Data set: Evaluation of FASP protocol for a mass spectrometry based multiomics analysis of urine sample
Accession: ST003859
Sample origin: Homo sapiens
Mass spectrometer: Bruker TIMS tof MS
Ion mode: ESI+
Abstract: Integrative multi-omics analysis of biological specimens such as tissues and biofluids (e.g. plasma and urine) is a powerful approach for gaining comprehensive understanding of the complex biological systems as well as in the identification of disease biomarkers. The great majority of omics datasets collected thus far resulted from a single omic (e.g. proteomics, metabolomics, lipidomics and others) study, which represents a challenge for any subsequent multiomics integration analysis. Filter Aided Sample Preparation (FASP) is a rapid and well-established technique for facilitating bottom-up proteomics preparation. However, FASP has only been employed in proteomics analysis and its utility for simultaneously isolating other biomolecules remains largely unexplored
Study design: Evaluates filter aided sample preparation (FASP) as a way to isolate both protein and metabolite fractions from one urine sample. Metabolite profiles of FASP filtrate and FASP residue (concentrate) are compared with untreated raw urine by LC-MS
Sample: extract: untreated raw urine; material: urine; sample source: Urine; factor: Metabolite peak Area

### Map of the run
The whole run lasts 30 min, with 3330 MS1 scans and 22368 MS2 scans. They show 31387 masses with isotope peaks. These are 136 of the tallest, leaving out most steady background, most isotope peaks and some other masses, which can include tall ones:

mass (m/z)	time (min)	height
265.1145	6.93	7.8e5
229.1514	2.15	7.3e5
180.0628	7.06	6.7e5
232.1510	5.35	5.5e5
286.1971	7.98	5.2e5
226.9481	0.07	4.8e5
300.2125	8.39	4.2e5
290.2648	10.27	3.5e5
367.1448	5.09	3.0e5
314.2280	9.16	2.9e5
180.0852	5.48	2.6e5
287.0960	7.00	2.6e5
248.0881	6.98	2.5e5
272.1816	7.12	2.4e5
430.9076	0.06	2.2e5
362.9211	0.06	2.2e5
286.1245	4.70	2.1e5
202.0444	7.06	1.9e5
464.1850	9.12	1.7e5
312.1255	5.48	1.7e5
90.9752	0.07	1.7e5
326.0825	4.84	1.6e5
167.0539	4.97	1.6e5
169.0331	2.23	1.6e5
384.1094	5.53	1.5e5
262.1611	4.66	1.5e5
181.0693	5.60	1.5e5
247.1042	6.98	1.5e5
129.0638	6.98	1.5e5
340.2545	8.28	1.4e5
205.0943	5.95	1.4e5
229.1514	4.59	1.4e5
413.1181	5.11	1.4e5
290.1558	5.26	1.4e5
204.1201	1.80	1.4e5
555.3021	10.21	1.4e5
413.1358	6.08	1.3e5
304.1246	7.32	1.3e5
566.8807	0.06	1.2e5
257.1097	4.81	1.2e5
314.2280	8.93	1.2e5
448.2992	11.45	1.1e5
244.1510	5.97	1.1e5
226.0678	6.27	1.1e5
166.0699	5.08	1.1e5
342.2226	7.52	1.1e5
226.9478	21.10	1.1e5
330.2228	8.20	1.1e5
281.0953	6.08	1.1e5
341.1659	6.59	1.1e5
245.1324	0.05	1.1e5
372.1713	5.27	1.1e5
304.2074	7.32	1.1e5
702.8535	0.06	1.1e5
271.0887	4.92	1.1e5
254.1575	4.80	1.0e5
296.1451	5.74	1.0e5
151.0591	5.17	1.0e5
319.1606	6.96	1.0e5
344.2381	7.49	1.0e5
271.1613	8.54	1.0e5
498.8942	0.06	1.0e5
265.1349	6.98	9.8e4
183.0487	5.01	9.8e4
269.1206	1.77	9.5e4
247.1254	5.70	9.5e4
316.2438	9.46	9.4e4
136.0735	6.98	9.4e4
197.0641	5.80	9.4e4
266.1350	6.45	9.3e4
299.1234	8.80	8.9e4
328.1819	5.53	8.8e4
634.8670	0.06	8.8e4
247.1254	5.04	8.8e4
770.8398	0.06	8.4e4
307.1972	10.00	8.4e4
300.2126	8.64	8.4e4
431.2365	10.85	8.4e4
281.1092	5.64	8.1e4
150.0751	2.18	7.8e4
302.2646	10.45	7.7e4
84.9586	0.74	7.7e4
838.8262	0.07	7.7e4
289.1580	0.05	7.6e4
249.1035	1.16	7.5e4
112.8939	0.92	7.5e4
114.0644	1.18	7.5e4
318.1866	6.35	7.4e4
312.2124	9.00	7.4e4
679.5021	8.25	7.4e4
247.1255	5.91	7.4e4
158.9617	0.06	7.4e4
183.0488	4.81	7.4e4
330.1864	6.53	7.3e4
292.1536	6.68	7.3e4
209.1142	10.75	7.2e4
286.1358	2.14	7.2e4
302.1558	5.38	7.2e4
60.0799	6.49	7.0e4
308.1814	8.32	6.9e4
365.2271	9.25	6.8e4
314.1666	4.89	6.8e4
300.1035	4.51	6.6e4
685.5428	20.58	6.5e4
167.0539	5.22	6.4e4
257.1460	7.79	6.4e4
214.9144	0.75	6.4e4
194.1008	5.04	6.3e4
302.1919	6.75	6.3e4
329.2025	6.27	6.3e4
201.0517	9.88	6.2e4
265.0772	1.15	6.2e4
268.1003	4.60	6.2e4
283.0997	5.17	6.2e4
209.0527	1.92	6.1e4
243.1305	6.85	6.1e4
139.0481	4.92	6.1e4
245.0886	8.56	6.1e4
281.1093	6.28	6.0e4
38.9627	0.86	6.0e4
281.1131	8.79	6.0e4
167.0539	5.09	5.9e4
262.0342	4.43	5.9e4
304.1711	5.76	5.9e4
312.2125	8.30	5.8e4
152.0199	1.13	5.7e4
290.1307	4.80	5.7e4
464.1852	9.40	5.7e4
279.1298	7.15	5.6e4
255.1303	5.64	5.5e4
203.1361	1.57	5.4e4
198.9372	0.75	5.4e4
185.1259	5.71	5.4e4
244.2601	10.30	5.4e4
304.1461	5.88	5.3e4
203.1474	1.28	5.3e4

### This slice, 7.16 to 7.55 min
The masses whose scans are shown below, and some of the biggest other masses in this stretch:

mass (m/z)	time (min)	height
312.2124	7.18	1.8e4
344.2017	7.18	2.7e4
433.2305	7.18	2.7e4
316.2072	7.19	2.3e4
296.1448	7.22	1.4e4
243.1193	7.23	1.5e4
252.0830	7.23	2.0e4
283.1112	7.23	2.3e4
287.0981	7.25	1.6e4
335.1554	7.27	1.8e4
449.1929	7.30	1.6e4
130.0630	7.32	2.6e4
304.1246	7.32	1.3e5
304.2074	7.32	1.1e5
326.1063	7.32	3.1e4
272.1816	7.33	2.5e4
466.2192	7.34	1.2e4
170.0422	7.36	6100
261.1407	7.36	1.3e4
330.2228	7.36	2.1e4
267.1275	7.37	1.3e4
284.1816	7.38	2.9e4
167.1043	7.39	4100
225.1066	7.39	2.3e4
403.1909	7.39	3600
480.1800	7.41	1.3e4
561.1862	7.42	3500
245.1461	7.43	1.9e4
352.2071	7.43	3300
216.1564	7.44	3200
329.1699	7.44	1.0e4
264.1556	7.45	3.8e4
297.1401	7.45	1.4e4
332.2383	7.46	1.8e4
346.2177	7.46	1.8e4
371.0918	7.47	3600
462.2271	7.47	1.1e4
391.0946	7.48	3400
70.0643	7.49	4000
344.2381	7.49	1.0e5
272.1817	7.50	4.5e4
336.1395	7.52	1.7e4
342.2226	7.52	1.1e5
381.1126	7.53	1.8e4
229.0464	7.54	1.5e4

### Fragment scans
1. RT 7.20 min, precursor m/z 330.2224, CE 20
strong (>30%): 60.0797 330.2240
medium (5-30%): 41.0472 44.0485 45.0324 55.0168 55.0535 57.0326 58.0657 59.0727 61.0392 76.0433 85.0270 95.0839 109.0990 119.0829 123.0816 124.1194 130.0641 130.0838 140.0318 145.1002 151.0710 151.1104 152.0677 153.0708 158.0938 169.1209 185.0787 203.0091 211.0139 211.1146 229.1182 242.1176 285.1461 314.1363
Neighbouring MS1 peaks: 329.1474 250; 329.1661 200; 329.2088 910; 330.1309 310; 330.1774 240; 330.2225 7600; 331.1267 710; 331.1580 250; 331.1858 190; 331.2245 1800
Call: A weak lead: CAR 10:1;O, C17H31NO5, [M+H]+. This scan alone may not settle the call.
Assigned peaks:
- 44.0485: C2H6N+
- 45.0324: C2H5O+
- 55.0168: C3H3O+
- 55.0535: C4H7+
- 57.0326: C3H5O+
- 58.0657: C3H8N+
- 60.0797: C3H10N+
- 85.0270: C4H5O2+
- 95.0839: C7H11+
- 109.0990: C8H13+
- 123.0816: C8H11O+
- 130.0641: C9H8N+
- 130.0838: C6H12NO2+
- 140.0318: C6H6NO3+
- 145.1002: C11H13+
- 151.1104: C10H15O+ loss of C7H17NO4
- 153.0708: C12H9+
- 158.0938: C11H12N+
- 169.1209: C10H17O2+ loss of C7H15NO3
- 185.0787: C9H13O4+ loss of C8H19NO
- 330.2240: C17H32NO5+ (precursor)

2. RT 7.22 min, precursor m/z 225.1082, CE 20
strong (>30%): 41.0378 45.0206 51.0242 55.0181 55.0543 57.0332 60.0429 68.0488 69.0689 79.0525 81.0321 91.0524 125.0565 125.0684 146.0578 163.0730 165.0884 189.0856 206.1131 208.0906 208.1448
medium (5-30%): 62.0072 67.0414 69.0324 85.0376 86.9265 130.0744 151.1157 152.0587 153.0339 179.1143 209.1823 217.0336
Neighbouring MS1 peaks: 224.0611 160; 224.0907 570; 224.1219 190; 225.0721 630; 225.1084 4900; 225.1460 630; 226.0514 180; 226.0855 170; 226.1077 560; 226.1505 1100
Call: Ion formula probably C12H17O4+. This scan alone may not settle the call.
Assigned peaks:
- 41.0378: C3H5+ loss of C9H12O4
- 51.0242: C4H3+ loss of C8H14O4
- 55.0181: C3H3O+ loss of C9H14O3
- 55.0543: C4H7+ loss of C8H10O4
- 57.0332: C3H5O+ loss of C9H12O3
- 69.0324: C4H5O+ loss of C8H12O3
- 69.0689: C5H9+ loss of C7H8O4
- 79.0525: C6H7+ loss of C6H10O4
- 81.0321: C5H5O+ loss of C7H12O3
- 91.0524: C7H7+ loss of C5H10O4
- 163.0730: C10H11O2+ loss of C2H6O2
- 165.0884: C10H13O2+ loss of C2H4O2

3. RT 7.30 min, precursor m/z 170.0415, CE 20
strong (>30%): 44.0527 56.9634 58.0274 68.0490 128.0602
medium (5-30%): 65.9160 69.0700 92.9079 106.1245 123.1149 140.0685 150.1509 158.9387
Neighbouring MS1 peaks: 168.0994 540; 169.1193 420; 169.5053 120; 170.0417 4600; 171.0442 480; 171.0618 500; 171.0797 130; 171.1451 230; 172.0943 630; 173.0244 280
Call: Fragments with one fitting formula: 58.0274 C2H4NO+. No confident formula. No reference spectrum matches.

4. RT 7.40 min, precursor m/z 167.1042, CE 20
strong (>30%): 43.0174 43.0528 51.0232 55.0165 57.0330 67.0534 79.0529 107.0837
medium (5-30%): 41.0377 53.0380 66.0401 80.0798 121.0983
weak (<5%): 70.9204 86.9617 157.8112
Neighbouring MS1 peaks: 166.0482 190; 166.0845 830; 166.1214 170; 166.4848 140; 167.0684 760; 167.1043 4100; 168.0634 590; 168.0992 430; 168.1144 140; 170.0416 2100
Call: Ion formula probably C10H15O2+.
Assigned peaks:
- 41.0377: C3H5+ loss of C7H10O2
- 43.0174: C2H3O+ loss of C8H12O
- 43.0528: C3H7+ loss of C7H8O2
- 51.0232: C4H3+ loss of C6H12O2
- 53.0380: C4H5+ loss of C6H10O2
- 55.0165: C3H3O+ loss of C7H12O
- 57.0330: C3H5O+ loss of C7H10O
- 67.0534: C5H7+ loss of C5H8O2
- 79.0529: C6H7+ loss of C4H8O2
- 107.0837: C8H11+ loss of C2H4O2
Structure candidates for C10H14O2 [M+H]+, most likely first:
- C=C(C)C1CC(=O)C2(C)OC2C1: 0.21
- something else: 0.79

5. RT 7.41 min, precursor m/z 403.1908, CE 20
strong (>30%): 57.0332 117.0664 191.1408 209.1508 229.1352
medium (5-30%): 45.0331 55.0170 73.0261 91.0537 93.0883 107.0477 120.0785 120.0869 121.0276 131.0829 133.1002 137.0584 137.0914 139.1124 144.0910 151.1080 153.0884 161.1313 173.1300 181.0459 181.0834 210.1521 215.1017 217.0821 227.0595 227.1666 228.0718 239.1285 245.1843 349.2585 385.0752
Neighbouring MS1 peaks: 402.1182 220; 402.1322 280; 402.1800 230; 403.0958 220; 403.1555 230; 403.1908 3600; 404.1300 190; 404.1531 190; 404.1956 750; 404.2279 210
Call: Fragments with one fitting formula: 73.0261 C3H5O2+, 57.0332 C3H5O+, 55.0170 C3H3O+, 45.0331 C2H5O+. No confident formula. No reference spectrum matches.

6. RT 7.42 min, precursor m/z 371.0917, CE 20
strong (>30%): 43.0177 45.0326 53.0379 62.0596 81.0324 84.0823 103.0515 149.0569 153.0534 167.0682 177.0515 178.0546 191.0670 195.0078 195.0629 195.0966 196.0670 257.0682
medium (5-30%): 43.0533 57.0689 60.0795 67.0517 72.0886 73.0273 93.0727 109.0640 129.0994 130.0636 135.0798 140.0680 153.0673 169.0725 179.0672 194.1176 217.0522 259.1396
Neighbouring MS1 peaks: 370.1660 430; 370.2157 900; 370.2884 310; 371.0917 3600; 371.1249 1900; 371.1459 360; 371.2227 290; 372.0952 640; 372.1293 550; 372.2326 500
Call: Precursor loses C6H8O6 to 195.0629. Fragments with one fitting formula: 73.0273 C3H5O2+, 62.0596 C2H8NO+, 60.0795 C3H10N+, 57.0689 C4H9+, 45.0326 C2H5O+, 43.0533 C3H7+, 43.0177 C2H3O+. No confident formula. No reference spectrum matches.

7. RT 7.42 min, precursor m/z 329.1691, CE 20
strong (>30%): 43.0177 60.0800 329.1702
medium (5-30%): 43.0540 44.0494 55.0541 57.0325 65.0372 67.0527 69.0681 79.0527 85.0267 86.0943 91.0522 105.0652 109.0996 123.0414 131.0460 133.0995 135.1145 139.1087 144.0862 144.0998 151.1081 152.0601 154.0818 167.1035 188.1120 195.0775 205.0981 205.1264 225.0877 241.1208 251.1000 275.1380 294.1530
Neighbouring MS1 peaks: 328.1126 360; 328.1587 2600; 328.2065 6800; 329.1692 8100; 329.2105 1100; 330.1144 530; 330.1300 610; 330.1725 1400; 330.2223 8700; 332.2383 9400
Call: The ion is C20H25O4+. This scan alone may not settle the call.

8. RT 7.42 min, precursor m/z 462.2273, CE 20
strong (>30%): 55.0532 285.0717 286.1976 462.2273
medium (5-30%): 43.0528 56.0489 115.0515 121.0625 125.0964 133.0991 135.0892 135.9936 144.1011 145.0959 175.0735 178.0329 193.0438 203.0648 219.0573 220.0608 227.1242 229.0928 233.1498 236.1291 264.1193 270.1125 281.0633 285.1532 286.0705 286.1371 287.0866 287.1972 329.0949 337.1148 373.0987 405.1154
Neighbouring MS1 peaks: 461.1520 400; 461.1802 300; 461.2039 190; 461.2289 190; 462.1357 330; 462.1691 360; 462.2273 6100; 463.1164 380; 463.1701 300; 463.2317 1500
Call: Ion formula probably C21H36NO10+. This scan alone may not settle the call.
Assigned peaks:
- 43.0528: C3H7+
- 55.0532: C4H7+
- 56.0489: C3H6N+
- 121.0625: C8H9O+
- 125.0964: C8H13O+
- 133.0991: C10H13+
- 144.1011: C7H14NO2+
- 175.0735: C11H11O2+
- 178.0329: C5H8NO6+
- 220.0608: C11H10NO4+
- 227.1242: C12H19O4+
- 233.1498: C15H21O2+
- 236.1291: C13H18NO3+
- 285.1532: C11H25O8+ loss of C10H11NO2
- 286.1976: C15H28NO4+ loss of C6H8O6
- 287.1972: C19H27O2+
- 337.1148: C13H21O10+ loss of C8H15N
- 462.2273: C21H36NO10+ (precursor)

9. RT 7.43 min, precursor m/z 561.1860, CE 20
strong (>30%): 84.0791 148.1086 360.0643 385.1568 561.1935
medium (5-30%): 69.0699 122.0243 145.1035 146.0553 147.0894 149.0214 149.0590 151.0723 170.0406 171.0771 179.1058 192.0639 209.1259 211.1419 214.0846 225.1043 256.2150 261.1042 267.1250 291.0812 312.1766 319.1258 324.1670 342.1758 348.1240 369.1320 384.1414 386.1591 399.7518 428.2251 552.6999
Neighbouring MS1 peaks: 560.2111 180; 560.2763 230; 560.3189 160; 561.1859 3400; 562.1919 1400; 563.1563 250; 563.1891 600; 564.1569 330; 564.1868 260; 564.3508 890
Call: Precursor loses C6H8O6 to 385.1568. Fragments with one fitting formula: 84.0791 C5H10N+, 69.0699 C5H9+. Commonly read as 84.0791 (lysine or pipecolate immonium), though other structures fit. No confident formula. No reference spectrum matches.

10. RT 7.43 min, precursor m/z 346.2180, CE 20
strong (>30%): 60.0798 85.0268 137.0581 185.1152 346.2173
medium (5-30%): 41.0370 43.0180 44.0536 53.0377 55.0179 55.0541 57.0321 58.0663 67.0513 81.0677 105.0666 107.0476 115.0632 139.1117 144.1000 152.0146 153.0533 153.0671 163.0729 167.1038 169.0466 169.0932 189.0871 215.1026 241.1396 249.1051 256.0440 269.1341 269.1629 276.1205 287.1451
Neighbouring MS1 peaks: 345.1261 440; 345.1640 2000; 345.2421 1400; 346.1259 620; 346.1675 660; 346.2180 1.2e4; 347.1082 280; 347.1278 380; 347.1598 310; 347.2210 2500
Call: A weak lead: CAR 10:1;O2, C17H31NO6, [M+H]+. This scan alone may not settle the call.
Assigned peaks:
- 41.0370: C3H5+
- 43.0180: C2H3O+
- 53.0377: C4H5+
- 55.0179: C3H3O+
- 55.0541: C4H7+
- 57.0321: C3H5O+
- 58.0663: C3H8N+
- 60.0798: C3H10N+
- 81.0677: C6H9+
- 85.0268: C4H5O2+
- 107.0476: C7H7O+
- 137.0581: C8H9O2+
- 139.1117: C9H15O+
- 144.1000: C7H14NO2+
- 153.0533: C8H9O3+
- 163.0729: C10H11O2+
- 185.1152: C10H17O3+ loss of C7H15NO3
- 241.1396: C13H21O4+ loss of C4H11NO2
- 269.1341: C14H21O5+
- 287.1451: C14H23O6+ loss of C3H9N
- 346.2173: C17H32NO6+ (precursor)

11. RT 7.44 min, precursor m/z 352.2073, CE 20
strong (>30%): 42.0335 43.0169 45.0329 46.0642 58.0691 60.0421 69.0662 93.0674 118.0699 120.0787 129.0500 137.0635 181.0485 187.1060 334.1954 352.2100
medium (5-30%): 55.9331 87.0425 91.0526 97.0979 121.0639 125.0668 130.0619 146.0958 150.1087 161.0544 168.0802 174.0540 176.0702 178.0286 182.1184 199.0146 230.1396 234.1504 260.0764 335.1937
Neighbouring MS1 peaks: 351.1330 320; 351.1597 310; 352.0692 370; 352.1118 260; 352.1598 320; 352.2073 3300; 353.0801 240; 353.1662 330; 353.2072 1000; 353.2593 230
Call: A weak lead: CAR 10:1;O, C17H31NO5, [M+Na]+. Another ion of the same compound would help confirm this.
Assigned peaks:
- 42.0335: C2H4N+
- 43.0169: C2H3O+
- 45.0329: C2H5O+
- 46.0642: C2H8N+
- 87.0425: C4H7O2+
- 121.0639: C8H9O+
- 129.0500: C4H10NaO3+
- 130.0619: C7H9NNa+
- 146.0958: C10H12N+
- 168.0802: C12H10N+
- 176.0702: C10H10NO2+
- 181.0485: C9H9O4+
- 182.1184: C10H16NO2+ loss of C7H15NaO3
- 230.1396: C11H20NO4+ loss of C6H11NaO
- 234.1504: C14H20NO2+
- 334.1954: C17H29NNaO4+ loss of H2O
- 352.2100: C17H31NNaO5+ (precursor)

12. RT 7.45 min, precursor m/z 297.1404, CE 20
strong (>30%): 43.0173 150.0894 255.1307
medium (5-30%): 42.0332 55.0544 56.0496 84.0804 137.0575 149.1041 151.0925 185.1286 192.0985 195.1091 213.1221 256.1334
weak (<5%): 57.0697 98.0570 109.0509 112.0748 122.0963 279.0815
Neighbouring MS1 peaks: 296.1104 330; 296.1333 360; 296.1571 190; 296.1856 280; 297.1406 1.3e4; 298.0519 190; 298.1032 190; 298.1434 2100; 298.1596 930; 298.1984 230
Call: Likely formula C14H20N2O5 ([M+H]+, ion C14H21N2O5+). Likely class: Carboxylic acids and derivatives. This scan alone may not settle the call.
Assigned peaks:
- 42.0332: C2H4N+
- 43.0173: C2H3O+
- 55.0544: C4H7+
- 56.0496: C3H6N+
- 57.0697: C4H9+
- 84.0804: C5H10N+
- 112.0748: C6H10NO+ loss of C8H11NO4
- 122.0963: C8H12N+ loss of C6H9NO5
- 137.0575: C8H9O2+ loss of C6H12N2O3
- 150.0894: C9H12NO+ loss of C5H9NO4
- 185.1286: C9H17N2O2+ loss of C5H4O3
- 213.1221: C10H17N2O3+ loss of C4H4O2
- 255.1307: C12H19N2O4+ loss of C2H2O

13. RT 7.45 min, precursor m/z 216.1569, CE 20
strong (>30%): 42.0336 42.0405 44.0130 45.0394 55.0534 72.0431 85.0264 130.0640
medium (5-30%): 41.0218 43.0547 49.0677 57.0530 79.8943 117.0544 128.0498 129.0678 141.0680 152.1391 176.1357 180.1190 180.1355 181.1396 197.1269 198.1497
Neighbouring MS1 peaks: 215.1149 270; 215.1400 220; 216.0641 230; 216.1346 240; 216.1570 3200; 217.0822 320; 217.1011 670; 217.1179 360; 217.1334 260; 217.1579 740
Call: Precursor loses 2 H2O to 180.1355. Fragments with one fitting formula: 72.0431 C3H6NO+, 55.0534 C4H7+, 42.0336 C2H4N+. No confident formula. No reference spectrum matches.

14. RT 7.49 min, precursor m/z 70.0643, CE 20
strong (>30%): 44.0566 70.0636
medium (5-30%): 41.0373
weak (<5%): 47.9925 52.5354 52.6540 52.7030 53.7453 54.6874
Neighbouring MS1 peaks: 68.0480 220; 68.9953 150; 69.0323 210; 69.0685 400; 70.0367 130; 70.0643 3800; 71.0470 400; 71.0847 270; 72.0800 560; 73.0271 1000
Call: The ion is C4H8N+. This scan alone may not settle the call.

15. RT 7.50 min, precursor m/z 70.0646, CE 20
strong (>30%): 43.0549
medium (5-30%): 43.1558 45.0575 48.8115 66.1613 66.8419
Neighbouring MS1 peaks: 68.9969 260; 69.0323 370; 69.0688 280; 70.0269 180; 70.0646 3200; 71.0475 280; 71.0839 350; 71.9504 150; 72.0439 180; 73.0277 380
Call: The ion is C4H8N+. This scan alone may not settle the call.
Assigned peaks:
- 43.0549: C3H7+ loss of HCN

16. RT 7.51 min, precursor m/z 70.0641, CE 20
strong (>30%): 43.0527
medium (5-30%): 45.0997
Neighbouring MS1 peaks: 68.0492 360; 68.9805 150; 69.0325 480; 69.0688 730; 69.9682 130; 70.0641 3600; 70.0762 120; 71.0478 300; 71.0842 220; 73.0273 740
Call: The ion is C4H8N+. This scan alone may not settle the call.
Assigned peaks:
- 43.0527: C3H7+ loss of HCN

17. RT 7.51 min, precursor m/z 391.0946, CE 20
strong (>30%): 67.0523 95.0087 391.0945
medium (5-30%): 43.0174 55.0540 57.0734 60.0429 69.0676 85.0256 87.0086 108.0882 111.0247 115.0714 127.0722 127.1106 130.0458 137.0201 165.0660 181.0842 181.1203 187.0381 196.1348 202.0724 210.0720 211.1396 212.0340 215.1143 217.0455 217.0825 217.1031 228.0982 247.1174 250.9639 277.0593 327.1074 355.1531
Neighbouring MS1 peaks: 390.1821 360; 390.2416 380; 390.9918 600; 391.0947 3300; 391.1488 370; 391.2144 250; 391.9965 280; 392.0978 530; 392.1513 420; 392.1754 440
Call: Tentatively 3-O-Feruloylquinic acid, COc1cc(C=CC(=O)OC2CC(O)(C(=O)O)CC(O)C2O)ccc1O (C17H20O9, [M+Na]+). Another ion of the same compound would help confirm this.
Assigned peaks:
- 43.0174: C2H3O+
- 55.0540: C4H7+
- 69.0676: C5H9+
- 85.0256: C2H6NaO2+
- 87.0086: C3H3O3+
- 95.0087: C3H4NaO2+
- 127.0722: C5H12NaO2+
- 127.1106: C8H15O+
- 137.0201: C5H6NaO3+
- 187.0381: C11H7O3+
- 217.0455: C10H10NaO4+ loss of C7H10O5
- 327.1074: C15H19O8+ loss of C2HNaO
- 391.0945: C17H20NaO9+ (precursor)

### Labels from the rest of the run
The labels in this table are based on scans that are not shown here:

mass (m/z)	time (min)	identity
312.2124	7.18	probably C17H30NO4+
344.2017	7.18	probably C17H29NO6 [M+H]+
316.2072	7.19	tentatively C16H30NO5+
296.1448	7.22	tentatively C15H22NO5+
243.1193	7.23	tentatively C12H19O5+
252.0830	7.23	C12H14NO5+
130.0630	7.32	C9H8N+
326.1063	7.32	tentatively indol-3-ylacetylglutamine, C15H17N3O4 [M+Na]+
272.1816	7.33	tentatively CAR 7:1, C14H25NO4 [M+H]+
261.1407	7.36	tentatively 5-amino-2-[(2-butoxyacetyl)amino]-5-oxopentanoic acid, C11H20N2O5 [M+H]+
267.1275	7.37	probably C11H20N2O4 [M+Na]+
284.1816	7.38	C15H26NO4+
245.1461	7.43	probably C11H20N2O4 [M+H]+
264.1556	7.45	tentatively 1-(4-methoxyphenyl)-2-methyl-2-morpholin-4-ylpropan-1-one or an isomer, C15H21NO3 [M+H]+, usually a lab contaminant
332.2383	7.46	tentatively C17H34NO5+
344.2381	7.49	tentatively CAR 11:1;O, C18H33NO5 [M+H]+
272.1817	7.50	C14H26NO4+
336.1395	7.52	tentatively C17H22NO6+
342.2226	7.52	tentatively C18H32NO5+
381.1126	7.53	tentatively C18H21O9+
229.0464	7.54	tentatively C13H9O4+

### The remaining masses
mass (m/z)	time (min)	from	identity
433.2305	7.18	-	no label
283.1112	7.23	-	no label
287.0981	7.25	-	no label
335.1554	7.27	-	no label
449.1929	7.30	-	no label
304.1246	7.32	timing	probably [M+H]+ of the molecule that gives 326.1063 (tentatively indol-3-ylacetylglutamine)
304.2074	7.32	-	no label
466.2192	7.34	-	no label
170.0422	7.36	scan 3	no label
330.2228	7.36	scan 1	tentatively CAR 10:1;O, C17H31NO5 [M+H]+
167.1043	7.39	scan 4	tentatively C10H15O2+
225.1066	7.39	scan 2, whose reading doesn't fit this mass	no label
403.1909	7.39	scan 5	no label
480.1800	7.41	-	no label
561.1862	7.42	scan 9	no label
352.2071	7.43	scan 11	tentatively CAR 10:1;O, C17H31NO5 [M+Na]+
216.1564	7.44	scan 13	no label
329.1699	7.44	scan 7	probably C20H25O4+
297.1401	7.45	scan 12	probably C14H20N2O5 [M+H]+
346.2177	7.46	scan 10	tentatively CAR 10:1;O2, C17H31NO6 [M+H]+
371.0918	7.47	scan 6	no label
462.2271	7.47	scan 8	tentatively C21H36NO10+
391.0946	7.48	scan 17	tentatively 3-O-Feruloylquinic acid, C17H20O9 [M+Na]+
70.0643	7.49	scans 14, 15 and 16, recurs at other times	probably C4H8N+ (perhaps background, or a peak's tail)

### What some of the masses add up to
- At 7.32 min, 2 masses probably come from one molecule, tentatively indol-3-ylacetylglutamine (C15H17N3O4): 326.1063 [M+Na]+ and 304.1246 [M+H]+.